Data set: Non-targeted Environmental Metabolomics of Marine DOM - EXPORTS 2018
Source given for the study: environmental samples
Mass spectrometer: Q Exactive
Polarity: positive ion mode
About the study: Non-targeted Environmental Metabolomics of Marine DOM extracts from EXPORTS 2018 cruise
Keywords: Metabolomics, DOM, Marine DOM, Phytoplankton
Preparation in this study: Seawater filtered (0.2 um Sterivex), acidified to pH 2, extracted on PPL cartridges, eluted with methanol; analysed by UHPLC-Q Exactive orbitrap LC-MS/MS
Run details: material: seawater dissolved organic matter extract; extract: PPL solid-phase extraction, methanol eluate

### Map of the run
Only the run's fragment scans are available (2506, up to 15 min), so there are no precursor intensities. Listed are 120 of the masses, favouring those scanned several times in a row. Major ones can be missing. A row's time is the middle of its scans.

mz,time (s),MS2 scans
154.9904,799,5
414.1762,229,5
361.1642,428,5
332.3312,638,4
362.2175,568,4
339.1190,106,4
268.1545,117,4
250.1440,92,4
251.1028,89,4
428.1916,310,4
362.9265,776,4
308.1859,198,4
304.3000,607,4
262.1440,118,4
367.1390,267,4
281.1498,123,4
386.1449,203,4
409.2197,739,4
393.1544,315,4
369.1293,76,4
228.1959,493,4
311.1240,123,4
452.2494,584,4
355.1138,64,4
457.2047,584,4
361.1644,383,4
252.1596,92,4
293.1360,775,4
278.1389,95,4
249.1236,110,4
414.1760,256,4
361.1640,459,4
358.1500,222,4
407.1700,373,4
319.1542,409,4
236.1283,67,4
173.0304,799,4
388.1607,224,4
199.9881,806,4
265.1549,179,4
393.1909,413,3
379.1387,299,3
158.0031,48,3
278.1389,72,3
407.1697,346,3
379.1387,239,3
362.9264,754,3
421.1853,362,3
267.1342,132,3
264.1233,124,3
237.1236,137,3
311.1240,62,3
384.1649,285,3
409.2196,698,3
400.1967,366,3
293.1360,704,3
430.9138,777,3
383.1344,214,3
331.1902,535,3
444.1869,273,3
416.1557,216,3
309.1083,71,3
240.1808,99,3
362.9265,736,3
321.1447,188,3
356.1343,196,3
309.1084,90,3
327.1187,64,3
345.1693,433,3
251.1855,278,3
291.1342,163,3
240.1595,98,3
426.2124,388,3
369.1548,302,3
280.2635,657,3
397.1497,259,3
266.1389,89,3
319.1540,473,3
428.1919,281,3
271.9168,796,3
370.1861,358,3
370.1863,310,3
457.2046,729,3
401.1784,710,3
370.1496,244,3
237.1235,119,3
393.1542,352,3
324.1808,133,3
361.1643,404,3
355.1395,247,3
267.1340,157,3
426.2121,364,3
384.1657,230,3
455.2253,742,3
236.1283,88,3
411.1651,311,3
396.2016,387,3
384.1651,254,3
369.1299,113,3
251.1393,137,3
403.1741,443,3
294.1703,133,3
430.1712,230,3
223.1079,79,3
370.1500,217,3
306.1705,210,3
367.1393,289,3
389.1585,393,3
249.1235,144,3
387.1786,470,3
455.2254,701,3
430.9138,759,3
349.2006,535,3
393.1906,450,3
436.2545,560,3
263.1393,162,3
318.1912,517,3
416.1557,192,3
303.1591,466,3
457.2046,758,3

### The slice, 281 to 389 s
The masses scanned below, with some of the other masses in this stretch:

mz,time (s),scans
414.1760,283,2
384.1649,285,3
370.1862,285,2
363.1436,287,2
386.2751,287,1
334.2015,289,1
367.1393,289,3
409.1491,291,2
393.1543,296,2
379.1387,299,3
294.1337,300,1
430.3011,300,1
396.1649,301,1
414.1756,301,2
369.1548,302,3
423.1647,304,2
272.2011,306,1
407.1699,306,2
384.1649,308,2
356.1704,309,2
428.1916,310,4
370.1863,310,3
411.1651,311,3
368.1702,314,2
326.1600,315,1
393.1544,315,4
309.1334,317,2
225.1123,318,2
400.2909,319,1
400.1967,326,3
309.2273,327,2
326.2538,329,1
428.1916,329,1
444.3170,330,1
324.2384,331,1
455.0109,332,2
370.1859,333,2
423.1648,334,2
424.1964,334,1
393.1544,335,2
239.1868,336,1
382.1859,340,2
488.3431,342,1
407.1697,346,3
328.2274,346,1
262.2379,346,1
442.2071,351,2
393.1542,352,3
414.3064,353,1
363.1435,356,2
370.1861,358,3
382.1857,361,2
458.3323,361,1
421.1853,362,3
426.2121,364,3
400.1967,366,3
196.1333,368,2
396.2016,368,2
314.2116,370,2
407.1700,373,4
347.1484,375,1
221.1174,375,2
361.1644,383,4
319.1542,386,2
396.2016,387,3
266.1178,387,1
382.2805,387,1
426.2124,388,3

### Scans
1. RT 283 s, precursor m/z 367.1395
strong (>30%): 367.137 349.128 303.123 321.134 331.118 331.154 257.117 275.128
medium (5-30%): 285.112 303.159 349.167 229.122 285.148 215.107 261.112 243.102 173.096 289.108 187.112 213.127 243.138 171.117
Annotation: Likely formula C18H22O8 ([M+H]+, ion C18H23O8+).
Peak formulas, by exact mass: 171.117: C13H15+ (loss of C5H8O8) | 173.096: C12H13O+ (loss of C6H10O7) | 187.112: C13H15O+ (loss of C5H8O7) | 213.127: C15H17O+ (loss of C3H6O7) | 215.107: C14H15O2+ (loss of C4H8O6) | 229.122: C15H17O2+ (loss of C3H6O6) | 243.102: C15H15O3+ (loss of C3H8O5) | 243.138: C16H19O2+ (loss of C2H4O6) | 257.117: C16H17O3+ (loss of C2H6O5) | 261.112: C15H17O4+ (loss of C3H6O4) | 275.128: C16H19O4+ (loss of C2H4O4) | 285.112: C17H17O4+ | 289.108: C16H17O5+ (loss of C2H6O3) | 303.123: C17H19O5+ (loss of CH2O2 + H2O) | 321.134: C17H21O6+ (loss of CH2O2) | 331.118: C18H19O6+ (loss of 2 H2O) | 349.128: C18H21O7+ (loss of H2O) | 367.137: C18H23O8+ precursor

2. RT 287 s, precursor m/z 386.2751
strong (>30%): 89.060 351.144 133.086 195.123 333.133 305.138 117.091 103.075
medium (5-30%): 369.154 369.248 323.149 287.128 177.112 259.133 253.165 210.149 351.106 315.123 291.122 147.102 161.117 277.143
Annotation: Likely formula C17H36O8 ([M+NH4]+, ion C17H40NO8+). Likely class: Organooxygen compounds.
Peak formulas, by exact mass: 89.060: C4H9O2+ | 103.075: C5H11O2+ | 117.091: C6H13O2+ | 133.086: C6H13O3+ | 147.102: C7H15O3+ | 161.117: C8H17O3+ | 177.112: C8H17O4+ | 195.123: C8H19O5+ (loss of C9H21NO3) | 210.149: C12H20NO2+ | 253.165: C11H25O6+ (loss of C6H15NO2) | 369.248: C17H37O8+ (loss of NH3)

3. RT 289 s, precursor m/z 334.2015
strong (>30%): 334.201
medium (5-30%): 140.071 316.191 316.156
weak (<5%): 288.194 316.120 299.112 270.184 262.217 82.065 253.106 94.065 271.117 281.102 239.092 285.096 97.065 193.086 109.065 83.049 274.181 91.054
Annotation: The ion is C19H28NO4+.
Peak formulas, by exact mass: 82.065: C5H8N+ | 83.049: C5H7O+ | 91.054: C7H7+ | 94.065: C6H8N+ | 97.065: C6H9O+ | 109.065: C7H9O+ | 140.071: C7H10NO2+ (loss of C12H18O2) | 193.086: C11H13O3+ (loss of C8H15NO) | 262.217: C17H28NO+ (loss of C2O3) | 274.181: C17H24NO2+ (loss of C2H4O2) | 316.191: C19H26NO3+ (loss of H2O) | 334.201: C19H28NO4+ precursor

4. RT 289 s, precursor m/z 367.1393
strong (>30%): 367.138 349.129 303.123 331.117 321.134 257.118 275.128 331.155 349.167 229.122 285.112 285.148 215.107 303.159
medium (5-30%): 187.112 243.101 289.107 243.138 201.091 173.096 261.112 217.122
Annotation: The ion is C18H23O8+.
Peak formulas, by exact mass: 173.096: C12H13O+ (loss of C6H10O7) | 187.112: C13H15O+ (loss of C5H8O7) | 201.091: C13H13O2+ (loss of C5H10O6) | 215.107: C14H15O2+ (loss of C4H8O6) | 217.122: C14H17O2+ (loss of C4H6O6) | 229.122: C15H17O2+ (loss of C3H6O6) | 243.101: C15H15O3+ (loss of C3H8O5) | 243.138: C16H19O2+ (loss of C2H4O6) | 257.118: C16H17O3+ (loss of C2H6O5) | 261.112: C15H17O4+ (loss of C3H6O4) | 275.128: C16H19O4+ (loss of C2H4O4) | 285.112: C17H17O4+ | 289.107: C16H17O5+ (loss of C2H6O3) | 303.123: C17H19O5+ (loss of CH2O2 + H2O) | 321.134: C17H21O6+ (loss of CH2O2) | 331.117: C18H19O6+ (loss of 2 H2O) | 349.129: C18H21O7+ (loss of H2O) | 367.138: C18H23O8+ precursor

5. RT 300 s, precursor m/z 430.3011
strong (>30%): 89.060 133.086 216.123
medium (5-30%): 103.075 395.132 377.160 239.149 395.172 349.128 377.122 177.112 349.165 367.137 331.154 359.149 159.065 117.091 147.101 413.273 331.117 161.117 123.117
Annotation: The ion is C19H44NO9+. Likely class: Organooxygen compounds.
Peak formulas, by exact mass: 89.060: C4H9O2+ | 103.075: C5H11O2+ | 117.091: C6H13O2+ | 123.117: C9H15+ | 133.086: C6H13O3+ | 147.101: C7H15O3+ | 159.065: C7H11O4+ | 161.117: C8H17O3+ | 177.112: C8H17O4+ | 216.123: C10H18NO4+ | 239.149: C10H23O6+ (loss of C9H21NO3)

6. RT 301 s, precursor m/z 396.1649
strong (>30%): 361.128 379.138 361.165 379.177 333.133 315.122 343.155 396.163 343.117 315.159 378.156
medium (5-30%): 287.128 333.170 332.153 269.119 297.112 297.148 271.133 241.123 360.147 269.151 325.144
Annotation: The ion is C19H26NO8+.
Peak formulas, by exact mass: 241.123: C16H17O2+ (loss of C3H9NO6) | 271.133: C17H19O3+ (loss of C2H7NO5) | 287.128: C17H19O4+ (loss of C2H7NO4) | 297.112: C18H17O4+ | 315.122: C18H19O5+ | 333.133: C18H21O6+ (loss of CH5NO2) | 343.117: C19H19O6+ (loss of 2 H2O + NH3) | 361.128: C19H21O7+ (loss of H2O + NH3) | 378.156: C19H24NO7+ (loss of H2O) | 379.138: C19H23O8+ (loss of NH3) | 396.163: C19H26NO8+ precursor

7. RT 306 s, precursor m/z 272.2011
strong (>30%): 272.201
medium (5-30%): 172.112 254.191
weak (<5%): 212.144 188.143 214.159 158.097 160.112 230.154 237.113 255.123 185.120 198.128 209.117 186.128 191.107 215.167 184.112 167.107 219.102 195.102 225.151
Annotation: Likely formula C18H25NO ([M+H]+, ion C18H26NO+).
Peak formulas, by exact mass: 158.097: C11H12N+ (loss of C7H14O) | 160.112: C11H14N+ (loss of C7H12O) | 172.112: C12H14N+ (loss of C6H12O) | 184.112: C13H14N+ (loss of C5H12O) | 185.120: C13H15N+• | 186.128: C13H16N+ (loss of C5H10O) | 188.143: C13H18N+ (loss of C5H8O) | 198.128: C14H16N+ (loss of C4H10O) | 212.144: C15H18N+ (loss of C3H8O) | 214.159: C15H20N+ (loss of C3H6O) | 215.167: C15H21N+• | 230.154: C15H20NO+ (loss of C3H6) | 254.191: C18H24N+ (loss of H2O) | 272.201: C18H26NO+ precursor

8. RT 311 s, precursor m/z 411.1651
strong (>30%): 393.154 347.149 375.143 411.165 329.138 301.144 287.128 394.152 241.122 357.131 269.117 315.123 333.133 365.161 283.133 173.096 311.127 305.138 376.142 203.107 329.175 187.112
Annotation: The ion is C20H27O9+.
Peak formulas, by exact mass: 173.096: C12H13O+ | 187.112: C13H15O+ | 203.107: C13H15O2+ | 241.122: C16H17O2+ (loss of C4H10O7) | 269.117: C17H17O3+ | 283.133: C18H19O3+ | 287.128: C17H19O4+ (loss of C3H8O5) | 301.144: C18H21O4+ (loss of C2H6O5) | 305.138: C17H21O5+ (loss of C3H6O4) | 311.127: C19H19O4+ | 315.123: C18H19O5+ | 329.138: C19H21O5+ | 333.133: C18H21O6+ (loss of C2H6O3) | 347.149: C19H23O6+ (loss of CH2O2 + H2O) | 375.143: C20H23O7+ (loss of 2 H2O) | 393.154: C20H25O8+ (loss of H2O) | 411.165: C20H27O9+ precursor

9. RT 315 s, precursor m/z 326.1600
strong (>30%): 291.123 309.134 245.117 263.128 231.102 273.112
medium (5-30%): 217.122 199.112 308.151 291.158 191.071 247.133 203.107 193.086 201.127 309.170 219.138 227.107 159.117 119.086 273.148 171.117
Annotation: Likely formula C16H20O6 ([M+NH4]+, ion C16H24NO6+).
Peak formulas, by exact mass: 119.086: C9H11+ | 159.117: C12H15+ (loss of C4H9NO6) | 171.117: C13H15+ (loss of C3H9NO6) | 191.071: C11H11O3+ (loss of C5H13NO3) | 193.086: C11H13O3+ (loss of C5H11NO3) | 199.112: C14H15O+ | 201.127: C14H17O+ (loss of C2H7NO5) | 203.107: C13H15O2+ (loss of C3H9NO4) | 217.122: C14H17O2+ (loss of C2H7NO4) | 219.138: C14H19O2+ (loss of C2H5NO4) | 227.107: C15H15O2+ | 231.102: C14H15O3+ | 245.117: C15H17O3+ | 247.133: C15H19O3+ (loss of CH5NO3) | 263.128: C15H19O4+ (loss of CH5NO2) | 273.112: C16H17O4+ (loss of 2 H2O + NH3) | 291.123: C16H19O5+ (loss of H2O + NH3) | 309.134: C16H21O6+ (loss of NH3)

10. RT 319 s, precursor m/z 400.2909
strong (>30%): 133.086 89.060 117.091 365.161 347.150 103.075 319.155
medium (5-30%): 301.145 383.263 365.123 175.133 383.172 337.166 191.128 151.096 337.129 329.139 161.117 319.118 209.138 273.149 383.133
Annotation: Likely formula C18H38O8 ([M+NH4]+, ion C18H42NO8+). Likely class: Organooxygen compounds.
Structure candidates for C18H38O8 [M+NH4]+, most likely first: CC(CO)OCC(C)OCC(C)OCC(C)OCCOCCOCCO (in silico) (0.06) | OCCCOCCCOCCCOCCCOCCOCCOCCO (in silico) (0.04) | none of these (0.90)
Peak formulas, by exact mass: 89.060: C4H9O2+ | 103.075: C5H11O2+ | 117.091: C6H13O2+ | 133.086: C6H13O3+ | 151.096: C6H15O4+ | 161.117: C8H17O3+ | 175.133: C9H19O3+ | 191.128: C9H19O4+ | 209.138: C9H21O5+ (loss of C9H21NO3) | 383.263: C18H39O8+ (loss of NH3)

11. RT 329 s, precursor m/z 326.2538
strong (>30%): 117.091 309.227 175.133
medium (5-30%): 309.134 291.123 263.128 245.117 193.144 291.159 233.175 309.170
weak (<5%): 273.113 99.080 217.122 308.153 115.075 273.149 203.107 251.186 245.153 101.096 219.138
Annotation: Likely formula C15H32O6 ([M+NH4]+, ion C15H36NO6+). Likely class: Organooxygen compounds.
Peak formulas, by exact mass: 99.080: C6H11O+ | 117.091: C6H13O2+ | 175.133: C9H19O3+ | 193.144: C9H21O4+ (loss of C6H15NO2) | 233.175: C12H25O4+ | 309.227: C15H33O6+ (loss of NH3)

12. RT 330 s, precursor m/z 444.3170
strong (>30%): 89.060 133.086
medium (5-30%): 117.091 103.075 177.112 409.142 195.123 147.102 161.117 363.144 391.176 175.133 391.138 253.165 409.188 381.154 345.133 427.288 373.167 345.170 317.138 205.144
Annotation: Likely formula C20H42O9 ([M+NH4]+, ion C20H46NO9+). Likely class: Organooxygen compounds.
Peak formulas, by exact mass: 89.060: C4H9O2+ | 103.075: C5H11O2+ | 117.091: C6H13O2+ | 133.086: C6H13O3+ | 147.102: C7H15O3+ | 161.117: C8H17O3+ | 175.133: C9H19O3+ | 177.112: C8H17O4+ | 195.123: C8H19O5+ | 205.144: C10H21O4+ | 253.165: C11H25O6+ (loss of C9H21NO3)

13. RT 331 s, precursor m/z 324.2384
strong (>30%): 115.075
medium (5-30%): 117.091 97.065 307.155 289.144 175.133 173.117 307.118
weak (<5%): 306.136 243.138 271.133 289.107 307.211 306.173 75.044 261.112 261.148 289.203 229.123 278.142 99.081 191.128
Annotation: Likely formula C15H30O6 ([M+NH4]+, ion C15H34NO6+).
Peak formulas, by exact mass: 97.065: C6H9O+ | 115.075: C6H11O2+ | 117.091: C6H13O2+ | 173.117: C9H17O3+ | 175.133: C9H19O3+ (loss of C6H15NO3)

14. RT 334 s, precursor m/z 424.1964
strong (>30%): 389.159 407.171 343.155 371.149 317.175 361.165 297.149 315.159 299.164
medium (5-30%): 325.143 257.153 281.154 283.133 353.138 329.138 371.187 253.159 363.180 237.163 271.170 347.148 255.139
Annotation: The ion is C21H30NO8+.
Peak formulas, by exact mass: 237.163: C18H21+ (loss of C3H9NO8) | 253.159: C18H21O+ (loss of C3H9NO7) | 257.153: C17H21O2+ (loss of C4H9NO6) | 271.170: C18H23O2+ (loss of C3H7NO6) | 281.154: C19H21O2+ | 283.133: C18H19O3+ | 297.149: C19H21O3+ | 299.164: C19H23O3+ (loss of C2H7NO5) | 315.159: C19H23O4+ (loss of C2H7NO4) | 317.175: C19H25O4+ (loss of C2H5NO4) | 325.143: C20H21O4+ | 329.138: C19H21O5+ | 343.155: C20H23O5+ | 353.138: C21H21O5+ | 361.165: C20H25O6+ (loss of CH5NO2) | 363.180: C20H27O6+ (loss of CH3NO2) | 371.149: C21H23O6+ (loss of 2 H2O + NH3) | 389.159: C21H25O7+ (loss of H2O + NH3) | 407.171: C21H27O8+ (loss of NH3)

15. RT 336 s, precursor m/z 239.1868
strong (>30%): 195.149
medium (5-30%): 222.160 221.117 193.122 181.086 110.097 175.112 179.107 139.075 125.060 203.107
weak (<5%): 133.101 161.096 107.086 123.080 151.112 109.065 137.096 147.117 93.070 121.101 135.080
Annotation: Ion formula probably C12H23N4O+.
Peak formulas, by exact mass: 107.086: C8H11+ (loss of C4H12N4O) | 110.097: C7H12N+ (loss of C5H11N3O) | 133.101: C10H13+ (loss of C2H10N4O) | 195.149: C11H19N2O+ (loss of CH4N2) | 222.160: C12H20N3O+ (loss of NH3)

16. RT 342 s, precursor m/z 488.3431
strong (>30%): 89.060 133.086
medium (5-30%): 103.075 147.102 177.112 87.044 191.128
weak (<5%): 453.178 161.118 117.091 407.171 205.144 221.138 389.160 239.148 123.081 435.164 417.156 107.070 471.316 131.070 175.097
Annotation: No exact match. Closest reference: undecaethylene glycol, OCCOCCOCCOCCOCCOCCOCCOCCOCCOCCOCCO ([M+NH4]+ 520.3328), shifted by -31.9898 (-O2). Likely C22H46O10, observed as [M+NH4]+. The link is tentative.
Peak formulas, by exact mass: 87.044: C4H7O2+ | 89.060: C4H9O2+ | 131.070: C6H11O3+ | 133.086: C6H13O3+ | 175.097: C8H15O4+ | 177.112: C8H17O4+ | 221.138: C10H21O5+ | 239.148: C10H23O6+ | 471.316: C22H47O10+ (loss of NH3)

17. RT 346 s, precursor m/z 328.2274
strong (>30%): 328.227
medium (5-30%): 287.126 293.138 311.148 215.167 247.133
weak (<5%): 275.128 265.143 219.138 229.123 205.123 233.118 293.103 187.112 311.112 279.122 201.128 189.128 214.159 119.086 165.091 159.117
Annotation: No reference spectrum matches. No confident formula. By mass alone: 165.091 C10H13O2+, 159.117 C12H15+, 119.086 C9H11+.

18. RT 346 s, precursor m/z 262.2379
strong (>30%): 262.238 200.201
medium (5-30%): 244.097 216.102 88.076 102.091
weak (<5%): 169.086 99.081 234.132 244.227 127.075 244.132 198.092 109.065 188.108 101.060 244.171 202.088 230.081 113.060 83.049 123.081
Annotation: Tentatively 2-[2-(2-hydroxyethoxy)ethyl-octylamino]ethanol, CCCCCCCCN(CCO)CCOCCO or a related isomer (C14H31NO3, [M+H]+).
Structure candidates for C14H31NO3 [M+H]+, most likely first: 2-[2-(2-hydroxyethoxy)ethyl-octylamino]ethanol, CCCCCCCCN(CCO)CCOCCO (0.37) | none of these (0.63)
Peak formulas, by exact mass: 88.076: C4H10NO+ (loss of C10H22O2) | 99.081: C6H11O+ | 102.091: C5H12NO+ (loss of C9H20O2) | 109.065: C7H9O+ | 127.075: C7H11O2+ | 200.201: C12H26NO+ (loss of C2H6O2) | 244.227: C14H30NO2+ (loss of H2O) | 262.238: C14H32NO3+ precursor

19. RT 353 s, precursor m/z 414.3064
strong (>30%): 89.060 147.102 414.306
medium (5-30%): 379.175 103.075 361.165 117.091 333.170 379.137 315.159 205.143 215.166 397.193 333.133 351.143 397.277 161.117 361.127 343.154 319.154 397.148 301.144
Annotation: Likely formula C19H40O8 ([M+NH4]+, ion C19H44NO8+). Likely class: Organooxygen compounds.
Structure candidates for C19H40O8 [M+NH4]+, most likely first: OCCCOCCCOCCCOCCCOCCCOCCOCCO (in silico) (0.10) | none of these (0.90)
Peak formulas, by exact mass: 89.060: C4H9O2+ | 103.075: C5H11O2+ | 117.091: C6H13O2+ | 147.102: C7H15O3+ | 161.117: C8H17O3+ | 205.143: C10H21O4+ | 215.166: C15H21N+• | 414.306: C19H44NO8+ precursor

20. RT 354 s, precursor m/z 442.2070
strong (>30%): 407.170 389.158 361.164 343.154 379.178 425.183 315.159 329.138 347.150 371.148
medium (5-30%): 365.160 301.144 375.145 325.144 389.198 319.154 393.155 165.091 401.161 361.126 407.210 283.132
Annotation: Likely formula C21H28O9 ([M+NH4]+, ion C21H32NO9+).
Peak formulas, by exact mass: 165.091: C10H13O2+ | 301.144: C18H21O4+ | 315.159: C19H23O4+ | 319.154: C18H23O5+ (loss of C3H9NO4) | 325.144: C20H21O4+ | 329.138: C19H21O5+ | 343.154: C20H23O5+ | 347.150: C19H23O6+ | 361.164: C20H25O6+ | 365.160: C19H25O7+ (loss of C2H7NO2) | 371.148: C21H23O6+ | 393.155: C20H25O8+ | 407.170: C21H27O8+ (loss of H2O + NH3)

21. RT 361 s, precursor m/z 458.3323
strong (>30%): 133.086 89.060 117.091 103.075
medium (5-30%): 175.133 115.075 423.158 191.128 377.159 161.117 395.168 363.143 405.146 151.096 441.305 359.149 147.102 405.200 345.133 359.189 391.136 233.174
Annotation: Likely formula C21H44O9 ([M+NH4]+, ion C21H48NO9+).
Peak formulas, by exact mass: 89.060: C4H9O2+ | 103.075: C5H11O2+ | 115.075: C6H11O2+ | 117.091: C6H13O2+ | 133.086: C6H13O3+ | 147.102: C7H15O3+ | 151.096: C6H15O4+ | 161.117: C8H17O3+ | 175.133: C9H19O3+ | 191.128: C9H19O4+ | 233.174: C12H25O4+ | 441.305: C21H45O9+ (loss of NH3)

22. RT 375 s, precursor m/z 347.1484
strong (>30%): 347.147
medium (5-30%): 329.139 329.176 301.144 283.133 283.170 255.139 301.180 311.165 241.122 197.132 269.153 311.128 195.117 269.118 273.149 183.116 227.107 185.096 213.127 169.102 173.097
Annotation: The ion is C19H23O6+.
Peak formulas, by exact mass: 169.102: C13H13+ (loss of C6H10O6) | 173.097: C12H13O+ (loss of C7H10O5) | 183.116: C14H15+ (loss of C5H8O6) | 185.096: C13H13O+ (loss of C6H10O5) | 195.117: C15H15+ (loss of C4H8O6) | 197.132: C15H17+ (loss of C4H6O6) | 213.127: C15H17O+ (loss of C4H6O5) | 227.107: C15H15O2+ (loss of C4H8O4) | 241.122: C16H17O2+ (loss of C3H6O4) | 255.139: C17H19O2+ (loss of C2H4O4) | 269.118: C17H17O3+ (loss of C2H6O3) | 269.153: C18H21O2+ (loss of CH2O4) | 273.149: C17H21O3+ (loss of C2H2O3) | 283.133: C18H19O3+ (loss of CH2O2 + H2O) | 301.144: C18H21O4+ (loss of CH2O2) | 311.128: C19H19O4+ (loss of 2 H2O) | 329.139: C19H21O5+ (loss of H2O) | 347.147: C19H23O6+ precursor

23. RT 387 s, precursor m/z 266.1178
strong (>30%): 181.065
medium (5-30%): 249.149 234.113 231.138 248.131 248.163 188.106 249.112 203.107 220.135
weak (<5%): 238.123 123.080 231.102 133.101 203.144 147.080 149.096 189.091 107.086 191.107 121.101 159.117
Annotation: Ion formula probably C17H16NO2+.
Peak formulas, by exact mass: 181.065: C13H9O+ (loss of C4H7NO) | 238.123: C16H16NO+ (loss of CO)

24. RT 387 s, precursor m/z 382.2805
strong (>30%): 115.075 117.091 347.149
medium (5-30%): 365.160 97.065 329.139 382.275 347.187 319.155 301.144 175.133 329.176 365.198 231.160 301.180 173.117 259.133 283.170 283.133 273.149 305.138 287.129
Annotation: Likely formula C18H36O7 ([M+NH4]+, ion C18H40NO7+).
Peak formulas, by exact mass: 97.065: C6H9O+ | 115.075: C6H11O2+ | 117.091: C6H13O2+ | 173.117: C9H17O3+ | 175.133: C9H19O3+

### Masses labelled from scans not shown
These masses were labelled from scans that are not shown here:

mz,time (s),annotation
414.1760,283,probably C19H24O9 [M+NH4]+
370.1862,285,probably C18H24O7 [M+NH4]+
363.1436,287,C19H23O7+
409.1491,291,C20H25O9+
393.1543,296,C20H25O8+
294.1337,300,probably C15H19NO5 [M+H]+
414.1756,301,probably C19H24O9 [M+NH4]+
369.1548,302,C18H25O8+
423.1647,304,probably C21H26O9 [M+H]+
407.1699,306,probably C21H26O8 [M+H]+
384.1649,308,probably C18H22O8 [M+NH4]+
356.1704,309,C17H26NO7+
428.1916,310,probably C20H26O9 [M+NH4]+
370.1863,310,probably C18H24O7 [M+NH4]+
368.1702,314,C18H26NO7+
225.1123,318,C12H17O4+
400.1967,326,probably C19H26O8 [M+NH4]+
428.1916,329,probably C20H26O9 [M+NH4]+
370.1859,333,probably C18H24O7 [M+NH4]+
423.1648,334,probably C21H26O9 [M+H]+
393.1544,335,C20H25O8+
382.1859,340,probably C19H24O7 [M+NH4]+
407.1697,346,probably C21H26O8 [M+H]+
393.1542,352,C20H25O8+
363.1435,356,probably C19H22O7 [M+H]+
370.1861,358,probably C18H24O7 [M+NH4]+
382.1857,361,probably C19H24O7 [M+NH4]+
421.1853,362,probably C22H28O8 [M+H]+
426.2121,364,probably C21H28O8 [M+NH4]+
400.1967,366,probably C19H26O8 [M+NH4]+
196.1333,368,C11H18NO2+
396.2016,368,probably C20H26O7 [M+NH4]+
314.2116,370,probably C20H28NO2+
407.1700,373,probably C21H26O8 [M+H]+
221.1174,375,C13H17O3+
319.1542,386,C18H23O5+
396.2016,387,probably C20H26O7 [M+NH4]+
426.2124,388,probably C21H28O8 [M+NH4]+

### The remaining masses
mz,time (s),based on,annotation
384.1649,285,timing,probably [M+NH4]+ of the molecule that gives 367.1393 (C18H22O8)
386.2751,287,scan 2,probably C17H36O8 [M+NH4]+
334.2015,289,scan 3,C19H28NO4+
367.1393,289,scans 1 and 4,probably C18H22O8 [M+H]+
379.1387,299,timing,probably [M+H-H2O]+ of the molecule that gives 414.1756 (C19H24O9)
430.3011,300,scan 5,C19H44NO9+
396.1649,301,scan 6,C19H26NO8+
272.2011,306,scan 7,probably C18H25NO [M+H]+
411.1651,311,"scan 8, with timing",probably [M+H]+ of the molecule that gives 428.1916 (C20H26O9)
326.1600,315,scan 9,probably C16H20O6 [M+NH4]+
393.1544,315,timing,probably [M+H-H2O]+ of the molecule that gives 428.1916 (C20H26O9)
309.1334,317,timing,probably [M+H]+ of the molecule that gives 326.1600 (C16H20O6)
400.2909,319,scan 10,probably C18H38O8 [M+NH4]+
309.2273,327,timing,probably [M+H]+ of the molecule that gives 326.2538 (C15H32O6)
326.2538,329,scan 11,probably C15H32O6 [M+NH4]+
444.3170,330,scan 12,probably C20H42O9 [M+NH4]+
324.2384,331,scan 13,probably C15H30O6 [M+NH4]+
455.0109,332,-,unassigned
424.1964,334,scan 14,C21H30NO8+
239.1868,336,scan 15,tentatively C12H23N4O+
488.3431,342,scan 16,probably C22H46O10 [M+NH4]+
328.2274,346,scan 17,unassigned
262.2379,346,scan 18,"tentatively 2-[2-(2-hydroxyethoxy)ethyl-octylamino]ethanol or an isomer, C14H31NO3 [M+H]+, usually a lab contaminant"
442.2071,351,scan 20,probably C21H28O9 [M+NH4]+
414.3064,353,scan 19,probably C19H40O8 [M+NH4]+
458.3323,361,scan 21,probably C21H44O9 [M+NH4]+
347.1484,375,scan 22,C19H23O6+
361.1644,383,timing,probably [M+H-H2O]+ of the molecule that gives 396.2016 (C20H26O7)
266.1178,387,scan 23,tentatively C17H16NO2+
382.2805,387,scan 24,probably C18H36O7 [M+NH4]+

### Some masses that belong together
- At 289 s, 2 masses probably come from one molecule, C18H22O8: 367.1393 [M+H]+ and 384.1649 [M+NH4]+.
- At 301 s, 2 masses probably come from one molecule, C19H24O9: 414.1756 [M+NH4]+ and 379.1387 [M+H-H2O]+.
- At 310 s, 3 masses probably come from one molecule, C20H26O9: 428.1916 [M+NH4]+, 411.1651 [M+H]+ and 393.1544 [M+H-H2O]+.
- At 315 s, 2 masses probably come from one molecule, C16H20O6: 326.1600 [M+NH4]+ and 309.1334 [M+H]+.
- At 329 s, 2 masses probably come from one molecule, C15H32O6: 326.2538 [M+NH4]+ and 309.2273 [M+H]+.
- At 387 s, 2 masses probably come from one molecule, C20H26O7: 396.2016 [M+NH4]+ and 361.1644 [M+H-H2O]+.